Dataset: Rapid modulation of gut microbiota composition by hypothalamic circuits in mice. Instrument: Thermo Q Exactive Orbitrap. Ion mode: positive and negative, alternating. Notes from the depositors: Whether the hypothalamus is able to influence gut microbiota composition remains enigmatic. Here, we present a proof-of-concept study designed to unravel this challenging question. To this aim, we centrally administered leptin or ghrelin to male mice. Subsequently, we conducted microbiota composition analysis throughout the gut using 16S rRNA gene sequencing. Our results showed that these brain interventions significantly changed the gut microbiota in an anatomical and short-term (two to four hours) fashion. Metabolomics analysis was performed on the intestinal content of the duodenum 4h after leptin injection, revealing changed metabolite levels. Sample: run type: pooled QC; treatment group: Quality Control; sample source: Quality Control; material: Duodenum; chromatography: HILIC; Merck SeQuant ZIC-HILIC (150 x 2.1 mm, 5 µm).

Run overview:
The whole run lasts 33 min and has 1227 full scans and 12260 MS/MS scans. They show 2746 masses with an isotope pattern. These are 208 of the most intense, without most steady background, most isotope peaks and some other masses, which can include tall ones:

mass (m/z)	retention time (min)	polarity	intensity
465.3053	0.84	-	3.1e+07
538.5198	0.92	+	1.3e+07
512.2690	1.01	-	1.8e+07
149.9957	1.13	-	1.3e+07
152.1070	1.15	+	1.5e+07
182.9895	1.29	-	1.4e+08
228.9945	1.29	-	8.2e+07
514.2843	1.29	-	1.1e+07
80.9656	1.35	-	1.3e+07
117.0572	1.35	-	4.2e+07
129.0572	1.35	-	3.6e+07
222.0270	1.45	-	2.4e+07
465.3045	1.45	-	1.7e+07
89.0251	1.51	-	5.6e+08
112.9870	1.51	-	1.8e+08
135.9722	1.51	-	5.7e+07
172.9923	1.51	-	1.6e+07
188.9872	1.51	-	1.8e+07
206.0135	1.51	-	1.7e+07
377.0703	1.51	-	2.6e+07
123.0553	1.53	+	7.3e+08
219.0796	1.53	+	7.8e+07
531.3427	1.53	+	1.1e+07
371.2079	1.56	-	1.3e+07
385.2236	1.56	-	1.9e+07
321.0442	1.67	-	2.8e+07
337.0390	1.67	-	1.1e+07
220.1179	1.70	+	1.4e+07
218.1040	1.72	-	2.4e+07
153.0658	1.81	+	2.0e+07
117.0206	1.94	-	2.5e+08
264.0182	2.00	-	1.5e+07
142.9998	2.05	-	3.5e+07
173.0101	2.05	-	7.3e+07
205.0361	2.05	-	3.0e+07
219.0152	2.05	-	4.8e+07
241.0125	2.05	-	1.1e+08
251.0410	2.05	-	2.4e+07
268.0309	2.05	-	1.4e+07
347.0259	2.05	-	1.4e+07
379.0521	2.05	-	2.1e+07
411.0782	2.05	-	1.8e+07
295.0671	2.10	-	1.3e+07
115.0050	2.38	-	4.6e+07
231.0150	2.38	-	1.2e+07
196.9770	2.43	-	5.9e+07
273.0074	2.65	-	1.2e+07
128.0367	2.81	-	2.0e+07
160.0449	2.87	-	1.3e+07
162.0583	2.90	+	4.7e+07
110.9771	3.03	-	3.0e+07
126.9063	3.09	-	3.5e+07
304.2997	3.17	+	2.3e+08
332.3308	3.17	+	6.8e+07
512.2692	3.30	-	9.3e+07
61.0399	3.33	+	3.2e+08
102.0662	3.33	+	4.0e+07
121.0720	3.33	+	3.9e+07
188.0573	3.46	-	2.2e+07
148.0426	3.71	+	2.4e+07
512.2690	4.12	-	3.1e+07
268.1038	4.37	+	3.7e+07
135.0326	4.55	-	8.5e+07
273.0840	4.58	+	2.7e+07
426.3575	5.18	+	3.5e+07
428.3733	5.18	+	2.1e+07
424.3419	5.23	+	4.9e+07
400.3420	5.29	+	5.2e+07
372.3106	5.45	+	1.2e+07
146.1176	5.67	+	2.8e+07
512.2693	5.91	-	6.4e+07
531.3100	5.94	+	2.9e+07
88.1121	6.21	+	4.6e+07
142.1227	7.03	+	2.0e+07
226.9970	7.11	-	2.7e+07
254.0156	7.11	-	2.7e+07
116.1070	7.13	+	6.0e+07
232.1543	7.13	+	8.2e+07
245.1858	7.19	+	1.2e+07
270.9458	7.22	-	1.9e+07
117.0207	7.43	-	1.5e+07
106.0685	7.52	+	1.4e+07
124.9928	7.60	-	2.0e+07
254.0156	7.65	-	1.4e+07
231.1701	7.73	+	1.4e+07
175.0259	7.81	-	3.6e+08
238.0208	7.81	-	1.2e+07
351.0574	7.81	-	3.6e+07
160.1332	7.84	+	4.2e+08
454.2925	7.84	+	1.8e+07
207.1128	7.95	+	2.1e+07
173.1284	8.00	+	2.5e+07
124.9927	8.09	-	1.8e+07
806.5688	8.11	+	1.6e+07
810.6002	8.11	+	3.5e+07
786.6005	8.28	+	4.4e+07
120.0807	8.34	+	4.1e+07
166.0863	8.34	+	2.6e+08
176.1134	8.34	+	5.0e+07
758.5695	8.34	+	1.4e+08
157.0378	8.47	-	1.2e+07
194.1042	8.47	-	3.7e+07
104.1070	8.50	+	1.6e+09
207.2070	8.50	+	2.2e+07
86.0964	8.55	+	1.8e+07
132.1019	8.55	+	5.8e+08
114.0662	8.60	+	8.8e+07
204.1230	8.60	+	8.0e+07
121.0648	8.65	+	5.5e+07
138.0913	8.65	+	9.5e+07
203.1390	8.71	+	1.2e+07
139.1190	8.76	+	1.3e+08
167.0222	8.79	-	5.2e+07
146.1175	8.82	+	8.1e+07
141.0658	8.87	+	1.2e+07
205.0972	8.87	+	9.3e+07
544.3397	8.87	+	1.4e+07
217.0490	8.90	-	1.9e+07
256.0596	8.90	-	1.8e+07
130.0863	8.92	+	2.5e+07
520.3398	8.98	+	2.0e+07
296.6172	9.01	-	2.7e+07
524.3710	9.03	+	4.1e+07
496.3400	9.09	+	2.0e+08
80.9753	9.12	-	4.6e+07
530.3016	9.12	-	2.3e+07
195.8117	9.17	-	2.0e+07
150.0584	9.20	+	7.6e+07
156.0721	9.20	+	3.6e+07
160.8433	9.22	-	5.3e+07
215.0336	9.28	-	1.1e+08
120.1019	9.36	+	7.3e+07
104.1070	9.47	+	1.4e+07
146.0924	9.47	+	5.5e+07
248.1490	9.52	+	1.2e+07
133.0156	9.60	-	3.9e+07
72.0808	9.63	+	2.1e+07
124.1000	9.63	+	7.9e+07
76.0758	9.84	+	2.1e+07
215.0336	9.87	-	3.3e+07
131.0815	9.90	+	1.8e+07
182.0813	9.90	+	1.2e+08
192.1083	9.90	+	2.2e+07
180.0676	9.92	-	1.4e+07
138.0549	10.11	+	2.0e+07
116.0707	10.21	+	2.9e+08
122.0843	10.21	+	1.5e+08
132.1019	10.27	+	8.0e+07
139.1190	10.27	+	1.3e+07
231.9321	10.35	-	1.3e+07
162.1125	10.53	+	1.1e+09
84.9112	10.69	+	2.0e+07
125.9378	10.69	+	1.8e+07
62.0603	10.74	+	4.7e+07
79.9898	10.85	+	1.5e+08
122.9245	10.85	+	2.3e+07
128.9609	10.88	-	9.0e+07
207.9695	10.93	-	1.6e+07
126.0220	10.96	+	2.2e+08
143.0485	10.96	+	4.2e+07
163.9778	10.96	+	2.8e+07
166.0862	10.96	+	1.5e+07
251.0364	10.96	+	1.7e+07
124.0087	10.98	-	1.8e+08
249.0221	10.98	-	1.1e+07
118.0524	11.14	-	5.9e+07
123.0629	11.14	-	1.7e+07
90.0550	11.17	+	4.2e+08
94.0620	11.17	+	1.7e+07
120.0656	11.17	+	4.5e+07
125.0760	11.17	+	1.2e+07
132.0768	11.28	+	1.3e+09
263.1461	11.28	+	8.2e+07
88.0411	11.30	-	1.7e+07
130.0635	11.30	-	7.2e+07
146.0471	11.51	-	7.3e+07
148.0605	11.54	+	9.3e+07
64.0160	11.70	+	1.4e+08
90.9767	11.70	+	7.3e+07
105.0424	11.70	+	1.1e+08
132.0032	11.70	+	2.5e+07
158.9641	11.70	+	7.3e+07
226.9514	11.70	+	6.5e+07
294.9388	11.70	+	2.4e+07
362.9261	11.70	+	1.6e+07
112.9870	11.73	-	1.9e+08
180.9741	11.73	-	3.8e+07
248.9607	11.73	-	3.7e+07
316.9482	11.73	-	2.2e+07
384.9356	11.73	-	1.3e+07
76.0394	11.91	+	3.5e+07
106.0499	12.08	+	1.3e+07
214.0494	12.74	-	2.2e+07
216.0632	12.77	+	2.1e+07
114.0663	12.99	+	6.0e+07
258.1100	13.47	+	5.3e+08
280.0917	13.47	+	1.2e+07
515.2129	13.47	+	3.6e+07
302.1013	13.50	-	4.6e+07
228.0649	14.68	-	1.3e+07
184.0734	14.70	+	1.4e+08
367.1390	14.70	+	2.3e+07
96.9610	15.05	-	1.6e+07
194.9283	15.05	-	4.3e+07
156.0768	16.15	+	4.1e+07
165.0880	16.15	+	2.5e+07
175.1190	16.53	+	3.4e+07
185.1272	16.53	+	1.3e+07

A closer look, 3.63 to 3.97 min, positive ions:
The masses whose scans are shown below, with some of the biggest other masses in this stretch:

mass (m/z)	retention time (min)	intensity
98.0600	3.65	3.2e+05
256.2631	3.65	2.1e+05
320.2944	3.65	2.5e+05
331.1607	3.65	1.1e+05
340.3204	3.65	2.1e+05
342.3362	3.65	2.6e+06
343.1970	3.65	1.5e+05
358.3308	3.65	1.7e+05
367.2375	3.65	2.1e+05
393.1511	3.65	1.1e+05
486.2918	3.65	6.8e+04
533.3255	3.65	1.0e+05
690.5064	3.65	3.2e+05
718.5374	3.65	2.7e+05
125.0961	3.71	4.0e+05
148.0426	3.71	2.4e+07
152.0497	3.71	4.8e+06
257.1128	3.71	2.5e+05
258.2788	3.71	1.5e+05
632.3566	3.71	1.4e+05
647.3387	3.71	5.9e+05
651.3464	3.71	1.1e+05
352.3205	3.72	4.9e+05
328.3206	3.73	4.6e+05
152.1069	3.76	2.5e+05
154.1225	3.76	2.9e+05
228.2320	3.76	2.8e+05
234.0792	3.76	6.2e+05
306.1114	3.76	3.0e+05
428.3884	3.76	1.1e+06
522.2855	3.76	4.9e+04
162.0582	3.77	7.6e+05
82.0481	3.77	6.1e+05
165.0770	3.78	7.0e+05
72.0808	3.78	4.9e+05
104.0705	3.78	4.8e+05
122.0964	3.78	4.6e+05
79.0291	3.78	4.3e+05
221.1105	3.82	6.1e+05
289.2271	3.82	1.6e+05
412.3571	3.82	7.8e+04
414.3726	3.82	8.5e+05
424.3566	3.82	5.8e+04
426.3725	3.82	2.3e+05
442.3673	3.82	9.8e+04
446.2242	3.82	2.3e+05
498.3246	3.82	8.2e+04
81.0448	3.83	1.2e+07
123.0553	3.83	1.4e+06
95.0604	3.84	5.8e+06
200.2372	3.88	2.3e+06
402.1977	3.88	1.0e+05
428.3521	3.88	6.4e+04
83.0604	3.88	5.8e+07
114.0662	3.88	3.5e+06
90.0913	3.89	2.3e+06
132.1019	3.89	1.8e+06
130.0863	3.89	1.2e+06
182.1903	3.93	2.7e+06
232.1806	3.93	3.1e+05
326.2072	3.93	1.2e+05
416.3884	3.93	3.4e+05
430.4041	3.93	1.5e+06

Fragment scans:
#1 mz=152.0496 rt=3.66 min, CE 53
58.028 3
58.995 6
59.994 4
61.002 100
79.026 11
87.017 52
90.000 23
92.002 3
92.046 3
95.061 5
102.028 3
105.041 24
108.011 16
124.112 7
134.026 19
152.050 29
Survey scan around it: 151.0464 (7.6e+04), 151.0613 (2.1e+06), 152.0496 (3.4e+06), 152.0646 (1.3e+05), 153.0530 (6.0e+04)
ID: No formula scored well. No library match.

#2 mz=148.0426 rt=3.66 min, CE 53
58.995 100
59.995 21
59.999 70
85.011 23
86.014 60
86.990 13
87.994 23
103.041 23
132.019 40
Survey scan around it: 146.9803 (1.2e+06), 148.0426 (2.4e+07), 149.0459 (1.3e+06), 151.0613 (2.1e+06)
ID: The ion is C5H10NO2S+.
Fragment ions:
- 58.995 = C2H3S+ (C3H7NO2 lost)
- 85.011 = C4H5S+ (CH5NO2 lost)
- 86.990 = C3H3OS+ (C2H7NO lost)

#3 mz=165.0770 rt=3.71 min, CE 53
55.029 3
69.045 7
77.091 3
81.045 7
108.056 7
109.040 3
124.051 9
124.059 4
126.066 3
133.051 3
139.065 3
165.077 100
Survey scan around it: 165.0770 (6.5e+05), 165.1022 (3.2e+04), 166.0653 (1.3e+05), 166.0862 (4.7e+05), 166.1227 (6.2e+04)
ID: The ion is C7H9N4O+.
Fragment ions:
- 55.029 = C2H3N2+
- 69.045 = C3H5N2+ (C4H4N2O lost)
- 81.045 = C4H5N2+ (C3H4N2O lost)
- 108.056 = C5H6N3+ (C2H3NO lost)
- 109.040 = C5H5N2O+ (C2H4N2 lost)
- 124.051 = C5H6N3O+ (C2H3N lost)
- 126.066 = C5H8N3O+ (C2HN lost)
- 133.051 = C6H5N4+ (CH4O lost)
- 165.077 = precursor

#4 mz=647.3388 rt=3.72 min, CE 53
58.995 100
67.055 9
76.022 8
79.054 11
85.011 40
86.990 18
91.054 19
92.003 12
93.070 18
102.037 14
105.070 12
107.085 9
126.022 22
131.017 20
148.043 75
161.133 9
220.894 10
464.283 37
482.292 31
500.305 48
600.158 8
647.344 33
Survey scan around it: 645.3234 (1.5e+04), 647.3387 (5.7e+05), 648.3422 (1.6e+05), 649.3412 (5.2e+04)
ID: Small ions: 161.133 C12H17+, 107.085 C8H11+, 105.070 C8H9+, 93.070 C7H9+, 91.054 C7H7+, 79.054 C6H7+, 67.055 C5H7+. Commonly read as 91.054 (benzyl or tropylium), though other structures fit. No formula scored well. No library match.

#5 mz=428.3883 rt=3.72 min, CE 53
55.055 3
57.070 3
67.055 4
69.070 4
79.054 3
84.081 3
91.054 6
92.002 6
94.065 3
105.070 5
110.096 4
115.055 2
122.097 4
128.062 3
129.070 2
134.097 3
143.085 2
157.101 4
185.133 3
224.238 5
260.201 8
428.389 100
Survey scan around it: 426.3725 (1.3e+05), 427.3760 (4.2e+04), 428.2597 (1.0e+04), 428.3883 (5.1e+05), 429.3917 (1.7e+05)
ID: Tentative composition C29H50NO+.
Fragment ions:
- 55.055 = C4H7+
- 57.070 = C4H9+
- 67.055 = C5H7+
- 69.070 = C5H9+
- 79.054 = C6H7+
- 84.081 = C5H10N+
- 91.054 = C7H7+
- 94.065 = C6H8N+
- 105.070 = C8H9+
- 110.096 = C7H12N+
- 115.055 = C9H7+
- 122.097 = C8H12N+
- 128.062 = C10H8+•
- 129.070 = C10H9+
- 134.097 = C9H12N+
- 143.085 = C11H11+
- 157.101 = C12H13+
- 185.133 = C14H17+
- 224.238 = C15H30N+
- 260.201 = C17H26NO+
- 428.389 = precursor

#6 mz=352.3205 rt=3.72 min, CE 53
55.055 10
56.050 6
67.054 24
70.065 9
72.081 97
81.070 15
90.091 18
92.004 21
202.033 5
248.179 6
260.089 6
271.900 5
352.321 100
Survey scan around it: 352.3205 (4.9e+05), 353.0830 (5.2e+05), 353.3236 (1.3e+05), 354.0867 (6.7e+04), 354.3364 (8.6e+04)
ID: [M+H]+ of C22H41NO2; a weak lead is 2-(dimethylamino)ethyl (9Z,12Z)-octadeca-9,12-dienoate, CCCCCC=CCC=CCCCCCCCC(=O)OCCN(C)C or something close to it.
Fragment ions:
- 55.055 = C4H7+
- 56.050 = C3H6N+
- 67.054 = C5H7+
- 70.065 = C4H8N+
- 72.081 = C4H10N+
- 81.070 = C6H9+
- 90.091 = C4H12NO+
- 352.321 = precursor

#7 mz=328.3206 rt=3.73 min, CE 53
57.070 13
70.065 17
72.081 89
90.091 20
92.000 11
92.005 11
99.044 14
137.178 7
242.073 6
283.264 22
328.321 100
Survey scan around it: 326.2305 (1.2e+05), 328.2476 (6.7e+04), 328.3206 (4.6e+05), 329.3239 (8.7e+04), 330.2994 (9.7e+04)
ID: Ion C20H42NO2+, likely [M+H]+ of C20H41NO2; structure open.
Fragment ions:
- 57.070 = C4H9+
- 70.065 = C4H8N+
- 72.081 = C4H10N+
- 90.091 = C4H12NO+
- 99.044 = C5H7O2+
- 283.264 = C18H35O2+ (C2H7N lost)
- 328.321 = precursor
Possible structures for C20H41NO2 [M+H]+ (probability):
- 0.16 2-(dimethylamino)ethyl hexadecanoate, CCCCCCCCCCCCCCCC(=O)OCCN(C)C
- 0.09 1-(dimethylamino)ethyl hexadecanoate, CCCCCCCCCCCCCCCC(=O)OC(C)N(C)C
- 0.75 not listed

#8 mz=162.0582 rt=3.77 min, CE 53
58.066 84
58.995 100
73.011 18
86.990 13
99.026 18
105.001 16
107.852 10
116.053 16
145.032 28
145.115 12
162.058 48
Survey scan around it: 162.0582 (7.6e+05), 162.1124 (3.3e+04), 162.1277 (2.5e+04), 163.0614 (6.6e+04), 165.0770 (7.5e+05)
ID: Ion C6H12NO2S+, likely [M+H]+ of C6H11NO2S; structure open.
Fragment ions:
- 58.066 = C3H8N+
- 58.995 = C2H3S+
- 73.011 = C3H5S+ (C3H7NO2 lost)
- 86.990 = C3H3OS+ (C3H9NO lost)
- 99.026 = C5H7S+ (CH5NO2 lost)
- 105.001 = C3H5O2S+ (C3H7N lost)
- 116.053 = C5H10NS+ (CH2O2 lost)
- 145.032 = C6H9O2S+ (NH3 lost)
- 162.058 = precursor
Possible structures for C6H11NO2S [M+H]+ (probability):
- 0.29 CC1(C)NC(C(=O)O)CS1
- 0.24 2-ethyl-1,3-thiazolidine-4-carboxylic acid, CCC1NC(C(=O)O)CS1
- 0.04 6-methylthiomorpholine-3-carboxylic acid, CC1CNC(C(=O)O)CS1
- 0.43 not listed

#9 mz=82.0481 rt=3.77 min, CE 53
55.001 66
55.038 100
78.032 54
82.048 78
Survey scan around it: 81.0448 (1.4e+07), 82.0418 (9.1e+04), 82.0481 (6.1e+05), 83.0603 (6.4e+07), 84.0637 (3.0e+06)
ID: The ion is C4H5N2+. The selected precursor is its M+1 isotope peak.

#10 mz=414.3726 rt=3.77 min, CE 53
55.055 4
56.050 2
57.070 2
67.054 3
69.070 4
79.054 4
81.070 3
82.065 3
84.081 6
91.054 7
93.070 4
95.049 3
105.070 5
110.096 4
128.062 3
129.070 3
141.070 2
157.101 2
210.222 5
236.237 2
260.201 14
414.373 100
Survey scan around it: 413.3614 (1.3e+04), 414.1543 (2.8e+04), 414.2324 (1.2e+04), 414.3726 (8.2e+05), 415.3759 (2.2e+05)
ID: Tentative composition C28H48NO+. This scan alone may not settle the call.
Fragment ions:
- 55.055 = C4H7+
- 56.050 = C3H6N+
- 57.070 = C4H9+
- 67.054 = C5H7+
- 69.070 = C5H9+
- 79.054 = C6H7+
- 81.070 = C6H9+
- 82.065 = C5H8N+
- 84.081 = C5H10N+
- 91.054 = C7H7+
- 93.070 = C7H9+
- 95.049 = C6H7O+
- 105.070 = C8H9+
- 110.096 = C7H12N+
- 128.062 = C10H8+•
- 129.070 = C10H9+
- 141.070 = C11H9+
- 157.101 = C12H13+
- 210.222 = C14H28N+
- 236.237 = C16H30N+
- 260.201 = C17H26NO+
- 414.373 = precursor

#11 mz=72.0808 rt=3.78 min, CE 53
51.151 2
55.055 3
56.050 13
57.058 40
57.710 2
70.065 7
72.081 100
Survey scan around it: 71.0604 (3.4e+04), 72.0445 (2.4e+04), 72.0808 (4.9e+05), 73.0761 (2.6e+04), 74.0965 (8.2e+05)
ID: The ion is C4H10N+. May be an in-source fragment.
Fragment ions:
- 55.055 = C4H7+ (NH3 lost)
- 56.050 = C3H6N+ (CH4 lost)
- 72.081 = precursor

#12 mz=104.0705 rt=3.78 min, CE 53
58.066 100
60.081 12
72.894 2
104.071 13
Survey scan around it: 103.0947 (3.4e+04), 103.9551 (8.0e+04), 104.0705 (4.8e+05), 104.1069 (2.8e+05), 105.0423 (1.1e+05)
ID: Ion C4H10NO2+, likely [M+H]+ of C4H9NO2; structure open.
Fragment ions:
- 58.066 = C3H8N+ (CH2O2 lost)
- 60.081 = C3H10N+ (CO2 lost)
- 104.071 = precursor
Possible structures for C4H9NO2 [M+H]+ (probability):
- 0.27 Dimethylglycine, CN(C)CC(=O)O
- 0.06 N-Ethylglycine, CCNCC(=O)O
- 0.04 3-amino-1-hydroxybutan-2-one, CC(N)C(=O)CO
- 0.63 not listed

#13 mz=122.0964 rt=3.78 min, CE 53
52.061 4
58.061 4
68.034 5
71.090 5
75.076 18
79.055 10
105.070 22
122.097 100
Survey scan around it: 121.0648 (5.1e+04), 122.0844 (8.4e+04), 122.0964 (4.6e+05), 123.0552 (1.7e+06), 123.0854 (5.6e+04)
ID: The ion is C8H12N+.

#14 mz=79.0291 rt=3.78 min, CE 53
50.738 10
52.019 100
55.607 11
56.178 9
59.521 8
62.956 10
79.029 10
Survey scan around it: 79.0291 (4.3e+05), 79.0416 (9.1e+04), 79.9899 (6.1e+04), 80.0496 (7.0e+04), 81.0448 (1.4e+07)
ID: Ion C4H3N2+, likely [M+H]+ of C4H2N2; structure open. This scan alone may not settle the call.
Fragment ions:
- 52.019 = C3H2N+ (HCN lost)
- 79.029 = precursor

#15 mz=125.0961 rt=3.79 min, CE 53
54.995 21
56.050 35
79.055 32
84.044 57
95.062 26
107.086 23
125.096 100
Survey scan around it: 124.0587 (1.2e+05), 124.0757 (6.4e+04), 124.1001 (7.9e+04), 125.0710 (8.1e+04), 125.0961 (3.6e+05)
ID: Tentative composition C8H13O+.

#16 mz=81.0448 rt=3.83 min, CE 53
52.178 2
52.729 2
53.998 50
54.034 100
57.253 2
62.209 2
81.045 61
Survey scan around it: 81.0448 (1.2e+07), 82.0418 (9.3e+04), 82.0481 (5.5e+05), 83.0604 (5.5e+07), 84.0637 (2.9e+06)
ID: Ion C4H5N2+, likely [M+H]+ of C4H4N2; structure open.
Fragment ions:
- 54.034 = C3H4N+ (HCN lost)
- 81.045 = precursor
Possible structures for C4H4N2 [M+H]+ (probability):
- 0.29 Pyrimidine, c1cncnc1
- 0.07 Pyridazine, c1ccnnc1
- 0.07 Pyrazine, c1cnccn1
- 0.57 not listed

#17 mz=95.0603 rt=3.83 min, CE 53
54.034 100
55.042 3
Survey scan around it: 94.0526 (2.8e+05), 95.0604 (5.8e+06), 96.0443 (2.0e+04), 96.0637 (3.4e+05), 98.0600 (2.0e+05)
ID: The ion is C5H7N2+.
Fragment ions:
- 54.034 = C3H4N+ (C2H3N lost)

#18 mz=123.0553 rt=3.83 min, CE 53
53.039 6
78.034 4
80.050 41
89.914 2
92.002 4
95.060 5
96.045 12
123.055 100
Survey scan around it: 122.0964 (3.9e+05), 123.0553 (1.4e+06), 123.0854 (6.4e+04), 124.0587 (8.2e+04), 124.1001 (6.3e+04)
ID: Likely Nicotinamide, NC(=O)c1cccnc1 or a close isomer (C6H6N2O, [M+H]+).
Fragment ions:
- 53.039 = C4H5+ (C2H2N2O lost)
- 78.034 = C5H4N+ (CH3NO lost)
- 80.050 = C5H6N+ (HNCO lost)
- 95.060 = C5H7N2+ (CO lost)
- 96.045 = C5H6NO+ (HCN lost)
- 123.055 = precursor
Possible structures for C6H6N2O [M+H]+ (probability):
- 0.45 Nicotinamide, NC(=O)c1cccnc1
- 0.55 not listed

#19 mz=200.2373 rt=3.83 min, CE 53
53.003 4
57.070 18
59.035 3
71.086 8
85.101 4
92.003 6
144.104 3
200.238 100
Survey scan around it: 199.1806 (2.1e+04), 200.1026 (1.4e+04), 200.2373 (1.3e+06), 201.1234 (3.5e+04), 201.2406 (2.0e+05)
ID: The ion is C13H30N+.
Fragment ions:
- 57.070 = C4H9+
- 71.086 = C5H11+
- 85.101 = C6H13+
- 200.238 = precursor

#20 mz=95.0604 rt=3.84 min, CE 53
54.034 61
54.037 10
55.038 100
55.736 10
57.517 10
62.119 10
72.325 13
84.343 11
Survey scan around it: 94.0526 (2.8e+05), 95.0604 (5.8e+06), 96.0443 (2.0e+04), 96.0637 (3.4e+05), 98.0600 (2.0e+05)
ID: Tentative composition C5H7N2+. Some main peaks are unassigned, so the spectrum may be mixed.

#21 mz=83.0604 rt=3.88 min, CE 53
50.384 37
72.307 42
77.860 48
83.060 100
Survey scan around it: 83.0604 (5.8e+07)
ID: The ion is C4H7N2+. This scan alone may not settle the call. Some main peaks are unassigned, so the spectrum may be mixed.

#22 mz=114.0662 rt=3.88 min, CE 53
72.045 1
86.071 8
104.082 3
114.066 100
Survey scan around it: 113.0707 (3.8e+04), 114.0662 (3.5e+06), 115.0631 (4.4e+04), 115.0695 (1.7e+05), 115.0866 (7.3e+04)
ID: [M+H]+ of C4H7N3O, probably Creatinine, CN1CC(=O)NC1=N.
Fragment ions:
- 72.045 = C3H6NO+ (CH2N2 lost)
- 86.071 = C3H8N3+ (CO lost)
- 114.066 = precursor
Possible structures (probability):
- 0.71 Creatinine, CN1CC(=O)NC1=N as [M+H]+
- 0.05 Creatine, CN(CC(=O)O)C(=N)N as [M+H-H2O]+
- 0.24 not listed

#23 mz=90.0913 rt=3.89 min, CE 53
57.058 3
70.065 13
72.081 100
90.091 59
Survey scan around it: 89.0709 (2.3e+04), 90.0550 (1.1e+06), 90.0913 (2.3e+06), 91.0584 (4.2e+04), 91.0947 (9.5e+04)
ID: [M+H]+ of C4H11NO, probably Dimethylethanolamine, CN(C)CCO. Class: Organonitrogen compounds.
Fragment ions:
- 72.081 = C4H10N+ (H2O lost)
- 90.091 = precursor
Possible structures for C4H11NO [M+H]+ (probability):
- 0.77 Dimethylethanolamine, CN(C)CCO
- 0.23 not listed

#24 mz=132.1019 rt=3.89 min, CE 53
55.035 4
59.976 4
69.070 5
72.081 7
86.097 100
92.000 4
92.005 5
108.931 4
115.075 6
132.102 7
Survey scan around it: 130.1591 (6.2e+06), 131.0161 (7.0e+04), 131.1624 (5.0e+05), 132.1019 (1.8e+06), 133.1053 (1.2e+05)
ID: [M+H]+ of C6H13NO2; a weak lead is Leucine, CC(C)CC(N)C(=O)O or something close to it. Class: Carboxylic acids and derivatives.
Fragment ions:
- 69.070 = C5H9+ (CH5NO2 lost)
- 72.081 = C4H10N+ (C2H4O2 lost)
- 86.097 = C5H12N+ (CH2O2 lost)
- 115.075 = C6H11O2+ (NH3 lost)
- 132.102 = precursor
Possible structures for C6H13NO2 [M+H]+ (probability):
- 0.28 Leucine, CC(C)CC(N)C(=O)O
- 0.09 Isoleucine, CCC(C)C(N)C(=O)O
- 0.63 not listed

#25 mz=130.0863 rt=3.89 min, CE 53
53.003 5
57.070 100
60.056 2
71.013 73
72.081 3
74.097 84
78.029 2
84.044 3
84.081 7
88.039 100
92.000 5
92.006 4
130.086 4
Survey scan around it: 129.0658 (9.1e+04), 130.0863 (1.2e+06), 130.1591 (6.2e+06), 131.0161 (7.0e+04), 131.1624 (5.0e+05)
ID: Ion C6H12NO2+, likely [M+H]+ of C6H11NO2; structure open.
Fragment ions:
- 53.003 = C3HO+
- 57.070 = C4H9+ (C2H3NO2 lost)
- 71.013 = C3H3O2+ (C3H9N lost)
- 74.097 = C4H12N+ (C2O2 lost)
- 84.081 = C5H10N+ (CH2O2 lost)
- 88.039 = C3H6NO2+ (C3H6 lost)
- 130.086 = precursor
Possible structures for C6H11NO2 [M+H]+ (probability):
- 0.09 CC(C)NC(=O)C=CO (in silico)
- 0.03 3-propoxyprop-2-enamide, CCCOC=CC(N)=O
- 0.03 3-hydroxy-N-propylprop-2-enamide, CCCNC(=O)C=CO
- 0.85 not listed

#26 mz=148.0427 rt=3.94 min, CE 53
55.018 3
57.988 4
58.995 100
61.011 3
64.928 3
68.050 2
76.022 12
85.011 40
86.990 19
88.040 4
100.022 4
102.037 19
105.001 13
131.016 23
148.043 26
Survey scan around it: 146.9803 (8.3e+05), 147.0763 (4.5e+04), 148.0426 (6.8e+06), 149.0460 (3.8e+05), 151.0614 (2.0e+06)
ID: [M+H]+ of C5H9NO2S, probably 2-methyl-1,3-thiazolidine-4-carboxylic acid, CC1NC(C(=O)O)CS1. Class: Carboxylic acids and derivatives.
Fragment ions:
- 58.995 = C2H3S+ (C3H7NO2 lost)
- 76.022 = C2H6NS+ (C3H4O2 lost)
- 85.011 = C4H5S+ (CH5NO2 lost)
- 86.990 = C3H3OS+ (C2H7NO lost)
- 100.022 = C4H6NS+ (CH4O2 lost)
- 102.037 = C4H8NS+ (CH2O2 lost)
- 105.001 = C3H5O2S+ (C2H5N lost)
- 131.016 = C5H7O2S+ (NH3 lost)
- 148.043 = precursor
Possible structures for C5H9NO2S [M+H]+ (probability):
- 0.71 2-methyl-1,3-thiazolidine-4-carboxylic acid, CC1NC(C(=O)O)CS1
- 0.29 not listed

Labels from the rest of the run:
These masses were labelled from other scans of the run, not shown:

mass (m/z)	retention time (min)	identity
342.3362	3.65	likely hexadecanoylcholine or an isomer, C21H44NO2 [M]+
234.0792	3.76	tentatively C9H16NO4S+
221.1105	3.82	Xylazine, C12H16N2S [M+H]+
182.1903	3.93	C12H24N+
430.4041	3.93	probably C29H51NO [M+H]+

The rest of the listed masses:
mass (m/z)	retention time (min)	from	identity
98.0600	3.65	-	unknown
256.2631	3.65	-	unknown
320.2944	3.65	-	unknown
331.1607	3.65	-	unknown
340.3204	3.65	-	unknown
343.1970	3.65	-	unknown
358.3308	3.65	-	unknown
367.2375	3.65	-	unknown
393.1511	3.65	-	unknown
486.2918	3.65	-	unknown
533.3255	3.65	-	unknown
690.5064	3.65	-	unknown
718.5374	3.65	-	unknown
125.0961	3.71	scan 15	tentatively C8H13O+
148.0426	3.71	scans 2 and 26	likely 2-methyl-1,3-thiazolidine-4-carboxylic acid, C5H9NO2S [M+H]+
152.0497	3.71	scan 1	unknown
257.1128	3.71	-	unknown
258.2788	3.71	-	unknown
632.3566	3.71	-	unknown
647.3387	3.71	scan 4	unknown
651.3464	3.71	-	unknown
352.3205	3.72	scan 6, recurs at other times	tentatively 2-(dimethylamino)ethyl (9Z,12Z)-octadeca-9,12-dienoate or an isomer, C22H41NO2 [M+H]+ (perhaps background, or a peak's tail)
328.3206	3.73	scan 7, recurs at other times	probably C20H41NO2 [M+H]+ (perhaps background, or a peak's tail)
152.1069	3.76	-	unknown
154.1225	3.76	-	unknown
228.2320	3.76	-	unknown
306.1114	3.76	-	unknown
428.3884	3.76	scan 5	tentatively C29H50NO+
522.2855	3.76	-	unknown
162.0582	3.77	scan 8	probably C6H11NO2S [M+H]+
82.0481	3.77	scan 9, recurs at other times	perhaps an isotope peak of C4H5N2+ (perhaps background, or a peak's tail)
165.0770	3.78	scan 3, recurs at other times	C7H9N4O+ (perhaps background, or a peak's tail)
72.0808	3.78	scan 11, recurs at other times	C4H10N+ (perhaps background, or a peak's tail)
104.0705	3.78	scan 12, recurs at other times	probably C4H9NO2 [M+H]+ (perhaps background, or a peak's tail)
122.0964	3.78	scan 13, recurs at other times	probably C8H12N+ (perhaps background, or a peak's tail)
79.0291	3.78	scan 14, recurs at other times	probably C4H2N2 [M+H]+ (perhaps background, or a peak's tail)
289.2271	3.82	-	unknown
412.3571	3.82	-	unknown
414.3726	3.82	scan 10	tentatively C28H48NO+
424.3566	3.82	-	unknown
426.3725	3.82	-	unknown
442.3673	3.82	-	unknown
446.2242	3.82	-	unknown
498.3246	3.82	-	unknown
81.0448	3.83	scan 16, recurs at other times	probably C4H4N2 [M+H]+ (perhaps background, or a peak's tail)
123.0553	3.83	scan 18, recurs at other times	likely Nicotinamide or an isomer, C6H6N2O [M+H]+ (perhaps background, or a peak's tail)
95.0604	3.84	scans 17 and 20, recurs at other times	C5H7N2+ (perhaps background, or a peak's tail)
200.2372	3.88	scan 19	C13H30N+
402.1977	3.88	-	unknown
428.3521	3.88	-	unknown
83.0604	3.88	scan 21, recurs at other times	probably C4H7N2+ (the spectrum may be mixed) (perhaps background, or a peak's tail)
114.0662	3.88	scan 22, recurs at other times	likely Creatinine, C4H7N3O [M+H]+ (perhaps background, or a peak's tail)
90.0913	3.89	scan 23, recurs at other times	likely Dimethylethanolamine, C4H11NO [M+H]+ (perhaps background, or a peak's tail)
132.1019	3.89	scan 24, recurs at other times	tentatively Leucine or an isomer, C6H13NO2 [M+H]+ (perhaps background, or a peak's tail)
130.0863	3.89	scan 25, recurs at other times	probably C6H11NO2 [M+H]+ (perhaps background, or a peak's tail)
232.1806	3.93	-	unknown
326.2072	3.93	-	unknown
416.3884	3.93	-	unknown